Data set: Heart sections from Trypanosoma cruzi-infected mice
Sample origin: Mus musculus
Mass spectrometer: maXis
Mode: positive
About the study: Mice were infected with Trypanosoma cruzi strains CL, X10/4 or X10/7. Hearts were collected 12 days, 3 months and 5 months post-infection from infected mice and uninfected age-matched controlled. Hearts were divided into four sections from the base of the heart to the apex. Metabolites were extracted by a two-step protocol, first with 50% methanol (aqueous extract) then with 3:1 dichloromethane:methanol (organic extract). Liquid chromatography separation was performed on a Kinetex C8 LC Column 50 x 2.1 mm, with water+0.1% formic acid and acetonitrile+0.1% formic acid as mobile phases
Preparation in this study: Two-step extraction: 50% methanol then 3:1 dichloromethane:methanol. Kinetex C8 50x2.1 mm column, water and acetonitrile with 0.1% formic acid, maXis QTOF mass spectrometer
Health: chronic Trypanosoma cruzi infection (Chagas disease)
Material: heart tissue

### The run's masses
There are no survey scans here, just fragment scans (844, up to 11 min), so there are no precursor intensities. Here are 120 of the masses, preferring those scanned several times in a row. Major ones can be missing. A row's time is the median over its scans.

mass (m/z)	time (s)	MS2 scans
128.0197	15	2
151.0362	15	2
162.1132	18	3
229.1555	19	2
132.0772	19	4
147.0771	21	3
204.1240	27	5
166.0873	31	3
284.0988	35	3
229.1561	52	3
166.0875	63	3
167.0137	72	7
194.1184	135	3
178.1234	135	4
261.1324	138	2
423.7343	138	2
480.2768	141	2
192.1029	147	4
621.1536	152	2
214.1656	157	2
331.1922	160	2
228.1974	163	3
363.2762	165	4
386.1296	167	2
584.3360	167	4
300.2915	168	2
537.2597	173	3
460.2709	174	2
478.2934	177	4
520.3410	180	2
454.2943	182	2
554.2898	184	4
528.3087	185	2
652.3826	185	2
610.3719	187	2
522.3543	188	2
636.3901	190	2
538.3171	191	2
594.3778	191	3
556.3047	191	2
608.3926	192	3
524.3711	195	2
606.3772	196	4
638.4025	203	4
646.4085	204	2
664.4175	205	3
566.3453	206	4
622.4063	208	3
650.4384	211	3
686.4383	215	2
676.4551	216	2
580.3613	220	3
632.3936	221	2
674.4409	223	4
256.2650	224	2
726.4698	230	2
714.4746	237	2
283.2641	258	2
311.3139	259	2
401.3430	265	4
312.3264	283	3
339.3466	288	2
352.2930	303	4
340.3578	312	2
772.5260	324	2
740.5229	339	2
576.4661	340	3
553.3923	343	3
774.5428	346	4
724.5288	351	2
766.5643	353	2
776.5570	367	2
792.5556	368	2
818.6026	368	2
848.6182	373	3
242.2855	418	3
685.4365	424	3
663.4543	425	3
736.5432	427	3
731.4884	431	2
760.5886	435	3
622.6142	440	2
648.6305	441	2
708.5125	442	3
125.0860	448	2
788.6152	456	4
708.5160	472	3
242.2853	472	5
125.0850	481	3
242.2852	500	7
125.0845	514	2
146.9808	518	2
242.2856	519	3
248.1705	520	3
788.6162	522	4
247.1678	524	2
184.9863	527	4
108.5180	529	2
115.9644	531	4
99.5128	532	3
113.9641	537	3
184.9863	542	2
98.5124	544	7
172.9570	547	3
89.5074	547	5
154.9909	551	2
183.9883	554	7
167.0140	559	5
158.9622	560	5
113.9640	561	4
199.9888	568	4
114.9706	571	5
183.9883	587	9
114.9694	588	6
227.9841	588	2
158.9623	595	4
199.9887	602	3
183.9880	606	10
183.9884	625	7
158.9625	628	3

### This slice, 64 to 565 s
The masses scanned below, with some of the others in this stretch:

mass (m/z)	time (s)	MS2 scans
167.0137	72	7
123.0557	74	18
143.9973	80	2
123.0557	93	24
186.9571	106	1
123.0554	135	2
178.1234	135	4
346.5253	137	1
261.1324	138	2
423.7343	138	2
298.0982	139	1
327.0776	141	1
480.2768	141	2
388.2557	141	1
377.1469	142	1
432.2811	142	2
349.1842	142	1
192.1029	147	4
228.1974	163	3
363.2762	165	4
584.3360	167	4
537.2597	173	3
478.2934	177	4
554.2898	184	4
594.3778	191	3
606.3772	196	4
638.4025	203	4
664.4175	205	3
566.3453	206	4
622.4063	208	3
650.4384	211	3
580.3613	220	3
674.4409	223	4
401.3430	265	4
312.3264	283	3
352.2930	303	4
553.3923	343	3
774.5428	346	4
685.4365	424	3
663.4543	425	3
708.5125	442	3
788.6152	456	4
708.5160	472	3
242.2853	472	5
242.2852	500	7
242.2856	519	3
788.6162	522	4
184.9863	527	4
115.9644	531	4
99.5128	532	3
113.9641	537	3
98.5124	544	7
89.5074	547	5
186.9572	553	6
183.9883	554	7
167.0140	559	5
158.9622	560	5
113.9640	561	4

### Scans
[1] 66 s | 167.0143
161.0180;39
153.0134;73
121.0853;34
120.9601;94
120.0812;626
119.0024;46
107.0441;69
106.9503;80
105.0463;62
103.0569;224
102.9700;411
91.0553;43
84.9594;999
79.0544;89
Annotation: Reads as calcium adduct ion (CaC5H7N2O2+). This scan alone may not settle the call.

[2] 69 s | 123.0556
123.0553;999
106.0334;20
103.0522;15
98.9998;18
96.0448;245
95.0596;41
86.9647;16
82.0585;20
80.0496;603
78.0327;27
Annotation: [M+H]+ of C6H6N2O, probably Nicotinamide, NC(=O)c1cccnc1. Class: Pyridines and derivatives.
Structure candidates for C6H6N2O [M+H]+, most likely first: Nicotinamide, NC(=O)c1cccnc1 88%; none of these 12%
Fragment ions: m/z 78.0327 C5H4N+ (loss of CH3NO); m/z 80.0496 C5H6N+ (loss of HNCO); m/z 95.0596 C5H7N2+ (loss of CO); m/z 96.0448 C5H6NO+ (loss of HCN); m/z 123.0553 C6H7N2O+ precursor

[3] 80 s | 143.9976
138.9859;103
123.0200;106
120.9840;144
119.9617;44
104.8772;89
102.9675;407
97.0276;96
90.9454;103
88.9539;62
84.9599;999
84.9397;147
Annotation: Likely inorganic or metal-containing ion.

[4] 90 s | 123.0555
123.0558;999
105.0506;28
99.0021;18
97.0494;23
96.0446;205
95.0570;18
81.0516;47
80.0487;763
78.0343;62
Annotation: [M+H]+ of C6H6N2O, probably Nicotinamide, NC(=O)c1cccnc1. Class: Pyridines and derivatives.
Structure candidates for C6H6N2O [M+H]+, most likely first: Nicotinamide, NC(=O)c1cccnc1 90%; none of these 10%
Fragment ions: m/z 78.0343 C5H4N+ (loss of CH3NO); m/z 80.0487 C5H6N+ (loss of HNCO); m/z 96.0446 C5H6NO+ (loss of HCN); m/z 123.0558 C6H7N2O+ precursor

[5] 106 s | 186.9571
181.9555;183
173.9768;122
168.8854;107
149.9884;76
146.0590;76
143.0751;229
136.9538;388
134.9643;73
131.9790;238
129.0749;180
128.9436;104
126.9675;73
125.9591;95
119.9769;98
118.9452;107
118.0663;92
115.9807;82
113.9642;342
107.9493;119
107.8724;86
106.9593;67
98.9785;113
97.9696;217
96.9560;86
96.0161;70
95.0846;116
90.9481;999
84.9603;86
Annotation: Likely inorganic or metal-containing ion. This scan alone may not settle the call.

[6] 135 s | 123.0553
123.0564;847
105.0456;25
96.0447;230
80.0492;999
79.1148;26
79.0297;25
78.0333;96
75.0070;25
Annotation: [M+H]+ of C6H6N2O, probably Nicotinamide, NC(=O)c1cccnc1. Class: Pyridines and derivatives.
Structure candidates for C6H6N2O [M+H]+, most likely first: Nicotinamide, NC(=O)c1cccnc1 89%; none of these 11%
Fragment ions: m/z 78.0333 C5H4N+ (loss of CH3NO); m/z 80.0492 C5H6N+ (loss of HNCO); m/z 96.0447 C5H6NO+ (loss of HCN); m/z 123.0564 C6H7N2O+ precursor

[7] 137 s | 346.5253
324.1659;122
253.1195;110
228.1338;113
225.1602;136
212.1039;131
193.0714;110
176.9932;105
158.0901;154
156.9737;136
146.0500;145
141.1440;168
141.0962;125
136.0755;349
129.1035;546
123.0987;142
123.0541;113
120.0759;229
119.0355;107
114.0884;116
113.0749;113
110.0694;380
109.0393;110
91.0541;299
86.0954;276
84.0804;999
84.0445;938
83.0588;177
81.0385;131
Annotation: Low-mass fragments fit 129.1035 C6H13N2O+, 86.0954 C5H12N+, 84.0804 C5H10N+. Commonly read as 86.0954 (leucine or isoleucine immonium), 84.0804 (lysine or pipecolate immonium), though other structures fit.

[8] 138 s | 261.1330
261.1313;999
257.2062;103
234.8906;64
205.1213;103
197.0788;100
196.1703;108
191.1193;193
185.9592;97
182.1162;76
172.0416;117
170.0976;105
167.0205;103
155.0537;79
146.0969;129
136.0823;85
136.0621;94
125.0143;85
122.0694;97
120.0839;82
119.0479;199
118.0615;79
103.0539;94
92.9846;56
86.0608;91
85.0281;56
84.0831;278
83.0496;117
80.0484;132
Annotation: Low-mass fragments fit 146.0969 C10H12N+, 86.0608 C4H8NO+.

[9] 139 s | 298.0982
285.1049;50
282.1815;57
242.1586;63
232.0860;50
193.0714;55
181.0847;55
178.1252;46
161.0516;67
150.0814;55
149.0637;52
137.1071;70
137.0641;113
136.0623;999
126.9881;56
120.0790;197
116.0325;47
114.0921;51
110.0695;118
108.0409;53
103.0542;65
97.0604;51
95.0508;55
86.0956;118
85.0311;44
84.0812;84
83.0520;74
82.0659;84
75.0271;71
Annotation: [M+H]+ of C11H15N5O3S; a weak lead is 5'-methylthioadenosine, CSCC1OC(n2cnc3c(N)ncnc32)C(O)C1O or something close to it.
Structure candidates for C11H15N5O3S [M+H]+, most likely first: 5'-methylthioadenosine, CSCC1OC(n2cnc3c(N)ncnc32)C(O)C1O 26%; CSC1C(O)C(CO)OC1n1cnc2c(N)ncnc21 3%; none of these 71%
Fragment ions: m/z 75.0271 C3H7S+; m/z 82.0659 C5H8N+; m/z 84.0812 C5H10N+; m/z 86.0956 C5H12N+; m/z 95.0508 C6H7O+; m/z 103.0542 C8H7+; m/z 114.0921 C6H12NO+; m/z 136.0623 C5H6N5+; m/z 137.1071 C8H13N2+; m/z 149.0637 C6H13O2S+; m/z 193.0714 C8H9N4O2+; m/z 232.0860 C7H14N5O2S+ (loss of C4H2O)

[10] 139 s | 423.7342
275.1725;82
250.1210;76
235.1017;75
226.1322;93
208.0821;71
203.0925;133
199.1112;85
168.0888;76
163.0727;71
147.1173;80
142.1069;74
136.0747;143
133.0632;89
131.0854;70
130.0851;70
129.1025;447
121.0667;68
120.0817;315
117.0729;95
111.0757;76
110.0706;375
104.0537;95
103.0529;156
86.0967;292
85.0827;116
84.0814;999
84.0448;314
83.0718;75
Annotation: Low-mass fragments fit 147.1173 C11H15+, 86.0967 C5H12N+, 84.0814 C5H10N+, 84.0448 C4H6NO+. Commonly read as 86.0967 (leucine or isoleucine immonium), 84.0814 (lysine or pipecolate immonium), 84.0448 (glutamate or glutamine fragment), though other structures fit.

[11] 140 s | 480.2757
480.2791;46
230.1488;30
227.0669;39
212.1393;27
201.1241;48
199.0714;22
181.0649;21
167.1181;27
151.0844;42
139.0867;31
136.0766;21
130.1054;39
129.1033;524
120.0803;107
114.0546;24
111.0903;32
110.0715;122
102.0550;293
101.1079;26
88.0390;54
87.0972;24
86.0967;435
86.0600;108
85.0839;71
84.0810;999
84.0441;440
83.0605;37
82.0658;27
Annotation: Low-mass fragments fit 102.0550 C4H8NO2+, 88.0390 C3H6NO2+, 86.0967 C5H12N+, 86.0600 C4H8NO+, 84.0810 C5H10N+. Commonly read as 84.0810 (lysine or pipecolate immonium), though other structures fit.

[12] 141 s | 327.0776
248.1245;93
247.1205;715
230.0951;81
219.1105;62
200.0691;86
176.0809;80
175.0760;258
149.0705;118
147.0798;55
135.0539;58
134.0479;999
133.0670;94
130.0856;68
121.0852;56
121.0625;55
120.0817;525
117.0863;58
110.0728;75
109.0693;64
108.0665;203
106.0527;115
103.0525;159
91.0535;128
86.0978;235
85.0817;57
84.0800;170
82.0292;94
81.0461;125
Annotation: Mass differences fit SO3 to 247.1205. Low-mass fragments fit 86.0978 C5H12N+, 84.0800 C5H10N+, 82.0292 C4H4NO+, 81.0461 C4H5N2+. Commonly read as 86.0978 (leucine or isoleucine immonium), 84.0800 (lysine or pipecolate immonium), though other structures fit.

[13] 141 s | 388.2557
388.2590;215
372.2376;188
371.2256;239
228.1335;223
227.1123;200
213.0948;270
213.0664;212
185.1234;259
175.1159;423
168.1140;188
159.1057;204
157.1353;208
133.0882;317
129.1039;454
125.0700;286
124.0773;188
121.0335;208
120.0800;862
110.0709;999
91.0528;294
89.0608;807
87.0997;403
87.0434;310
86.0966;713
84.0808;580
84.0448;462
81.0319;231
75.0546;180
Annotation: Ion formula probably C16H38NO9+. The call may need more than this one scan.

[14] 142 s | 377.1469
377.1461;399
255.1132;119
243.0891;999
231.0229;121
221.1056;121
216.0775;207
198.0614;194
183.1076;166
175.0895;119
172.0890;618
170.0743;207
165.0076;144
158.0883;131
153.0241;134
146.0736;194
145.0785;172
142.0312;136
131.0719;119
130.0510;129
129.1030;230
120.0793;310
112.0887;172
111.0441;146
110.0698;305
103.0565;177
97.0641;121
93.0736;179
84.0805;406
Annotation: Tentatively Riboflavin, Cc1cc2nc3c(=O)[nH]c(=O)nc-3n(CC(O)C(O)C(O)CO)c2cc1C (C17H20N4O6, [M+H]+).
Structure candidates for C17H20N4O6 [M+H]+, most likely first: Riboflavin, Cc1cc2nc3c(=O)[nH]c(=O)nc-3n(CC(O)C(O)C(O)CO)c2cc1C 56%; Cc1ccc2c(nc3c(=O)[nH]c(=O)nc-3n2CC(O)C(O)C(O)CO)c1C 11%; none of these 33%
Fragment ions: m/z 84.0805 C5H10N+; m/z 97.0641 C6H9O+; m/z 110.0698 C5H8N3+; m/z 111.0441 C6H7O2+; m/z 120.0793 C8H10N+; m/z 129.1030 C6H13N2O+; m/z 130.0510 C5H8NO3+; m/z 131.0719 C6H11O3+; m/z 216.0775 C11H10N3O2+; m/z 255.1132 C15H15N2O2+; m/z 377.1461 C17H21N4O6+ precursor

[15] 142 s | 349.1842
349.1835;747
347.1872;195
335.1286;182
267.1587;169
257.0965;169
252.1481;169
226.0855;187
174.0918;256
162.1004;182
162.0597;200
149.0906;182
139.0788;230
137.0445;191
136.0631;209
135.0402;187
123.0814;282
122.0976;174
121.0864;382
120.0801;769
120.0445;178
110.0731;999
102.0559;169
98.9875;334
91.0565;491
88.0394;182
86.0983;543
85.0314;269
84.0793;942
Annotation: Low-mass fragments fit 149.0906 C5H13N2O3+, 122.0976 C8H12N+, 102.0559 C4H8NO2+, 88.0394 C3H6NO2+, 84.0793 C5H10N+. Commonly read as 84.0793 (lysine or pipecolate immonium), though other structures fit.

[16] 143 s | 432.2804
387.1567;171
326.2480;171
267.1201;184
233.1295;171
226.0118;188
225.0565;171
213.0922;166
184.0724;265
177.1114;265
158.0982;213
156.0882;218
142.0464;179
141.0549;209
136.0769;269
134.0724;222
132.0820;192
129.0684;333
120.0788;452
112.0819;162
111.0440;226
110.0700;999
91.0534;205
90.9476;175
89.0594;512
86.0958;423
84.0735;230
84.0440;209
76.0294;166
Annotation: Low-mass fragments fit 89.0594 C4H9O2+, 86.0958 C5H12N+. Commonly read as 89.0594 (polyethylene glycol unit), though other structures fit.

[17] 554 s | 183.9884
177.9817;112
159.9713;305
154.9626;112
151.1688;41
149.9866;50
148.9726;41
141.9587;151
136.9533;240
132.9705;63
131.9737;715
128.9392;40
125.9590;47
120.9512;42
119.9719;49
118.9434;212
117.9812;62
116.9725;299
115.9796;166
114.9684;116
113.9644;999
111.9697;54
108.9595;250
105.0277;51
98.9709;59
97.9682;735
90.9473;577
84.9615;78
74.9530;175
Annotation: Likely inorganic or metal-containing ion.

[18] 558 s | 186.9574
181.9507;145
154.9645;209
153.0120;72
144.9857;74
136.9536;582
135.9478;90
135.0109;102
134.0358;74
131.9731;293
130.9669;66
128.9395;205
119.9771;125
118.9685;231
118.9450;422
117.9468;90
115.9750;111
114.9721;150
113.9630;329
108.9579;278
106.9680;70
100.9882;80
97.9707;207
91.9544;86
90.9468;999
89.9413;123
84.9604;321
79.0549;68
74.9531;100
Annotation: Likely inorganic or metal-containing ion.

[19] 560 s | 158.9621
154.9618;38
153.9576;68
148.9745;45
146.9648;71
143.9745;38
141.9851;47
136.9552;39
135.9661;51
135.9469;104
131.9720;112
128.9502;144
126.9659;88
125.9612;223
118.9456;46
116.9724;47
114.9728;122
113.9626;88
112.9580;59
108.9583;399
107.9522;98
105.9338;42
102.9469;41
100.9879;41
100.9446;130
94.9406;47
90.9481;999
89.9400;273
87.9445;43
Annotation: Likely salt cluster ion.

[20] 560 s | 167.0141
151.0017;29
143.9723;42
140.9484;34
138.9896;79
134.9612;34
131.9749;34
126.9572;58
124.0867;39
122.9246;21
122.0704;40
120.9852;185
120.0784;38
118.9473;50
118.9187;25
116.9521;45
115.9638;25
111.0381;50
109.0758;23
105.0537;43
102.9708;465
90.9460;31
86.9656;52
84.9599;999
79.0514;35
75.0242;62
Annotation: Likely inorganic or metal-containing ion.

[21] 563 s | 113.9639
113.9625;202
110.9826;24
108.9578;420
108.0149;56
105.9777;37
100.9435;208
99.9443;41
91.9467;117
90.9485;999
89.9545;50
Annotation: Reads as iron adduct ion (FeC2H4NO+).

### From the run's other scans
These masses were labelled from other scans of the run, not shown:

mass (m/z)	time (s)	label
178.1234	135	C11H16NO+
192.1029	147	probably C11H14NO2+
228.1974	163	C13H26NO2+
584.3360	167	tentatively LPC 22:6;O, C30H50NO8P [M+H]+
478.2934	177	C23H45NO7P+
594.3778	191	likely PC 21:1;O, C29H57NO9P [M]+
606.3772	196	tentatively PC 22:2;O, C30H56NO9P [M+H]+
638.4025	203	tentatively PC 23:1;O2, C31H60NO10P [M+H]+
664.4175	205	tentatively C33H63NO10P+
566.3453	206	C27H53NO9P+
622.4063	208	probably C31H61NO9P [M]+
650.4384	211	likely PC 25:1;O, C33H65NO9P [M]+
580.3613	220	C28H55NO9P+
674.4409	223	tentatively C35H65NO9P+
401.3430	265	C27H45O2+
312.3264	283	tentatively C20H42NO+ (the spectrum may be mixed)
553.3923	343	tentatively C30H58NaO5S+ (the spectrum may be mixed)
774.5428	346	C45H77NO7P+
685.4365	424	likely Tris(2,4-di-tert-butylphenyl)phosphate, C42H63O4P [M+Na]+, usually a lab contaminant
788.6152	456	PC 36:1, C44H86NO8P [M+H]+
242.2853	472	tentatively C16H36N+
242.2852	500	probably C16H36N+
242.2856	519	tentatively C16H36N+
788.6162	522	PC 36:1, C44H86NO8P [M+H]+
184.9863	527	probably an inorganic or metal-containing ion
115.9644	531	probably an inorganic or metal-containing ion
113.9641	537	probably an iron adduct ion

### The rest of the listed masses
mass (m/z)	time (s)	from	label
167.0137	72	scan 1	probably a calcium adduct ion
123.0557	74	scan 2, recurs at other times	likely Nicotinamide, C6H6N2O [M+H]+ (perhaps background, or a peak's tail)
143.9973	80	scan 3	probably an inorganic or metal-containing ion
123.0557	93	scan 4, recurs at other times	likely Nicotinamide, C6H6N2O [M+H]+ (perhaps background, or a peak's tail)
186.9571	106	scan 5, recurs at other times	probably an inorganic or metal-containing ion (perhaps background, or a peak's tail)
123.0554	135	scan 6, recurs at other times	likely Nicotinamide, C6H6N2O [M+H]+ (perhaps background, or a peak's tail)
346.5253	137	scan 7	no label
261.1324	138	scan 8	no label
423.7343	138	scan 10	no label
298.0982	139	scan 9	tentatively 5'-methylthioadenosine or an isomer, C11H15N5O3S [M+H]+
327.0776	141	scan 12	no label
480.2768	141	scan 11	no label
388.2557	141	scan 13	tentatively C16H38NO9+
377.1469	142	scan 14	tentatively Riboflavin, C17H20N4O6 [M+H]+
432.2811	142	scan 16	no label
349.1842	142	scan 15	no label
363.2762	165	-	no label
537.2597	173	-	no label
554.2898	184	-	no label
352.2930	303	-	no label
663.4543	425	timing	probably [M+H]+ of the molecule that gives 685.4365 (likely Tris(2,4-di-tert-butylphenyl)phosphate), usually a lab contaminant
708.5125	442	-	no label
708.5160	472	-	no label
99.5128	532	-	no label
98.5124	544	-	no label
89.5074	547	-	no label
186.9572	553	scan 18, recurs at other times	probably an inorganic or metal-containing ion (perhaps background, or a peak's tail)
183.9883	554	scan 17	probably an inorganic or metal-containing ion
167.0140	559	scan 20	probably an inorganic or metal-containing ion
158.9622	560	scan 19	probably a salt cluster ion
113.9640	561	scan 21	probably an iron adduct ion

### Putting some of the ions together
- At 424 s, 2 masses probably come from one molecule, likely Tris(2,4-di-tert-butylphenyl)phosphate (C42H63O4P), usually a lab contaminant: 685.4365 [M+Na]+ and 663.4543 [M+H]+.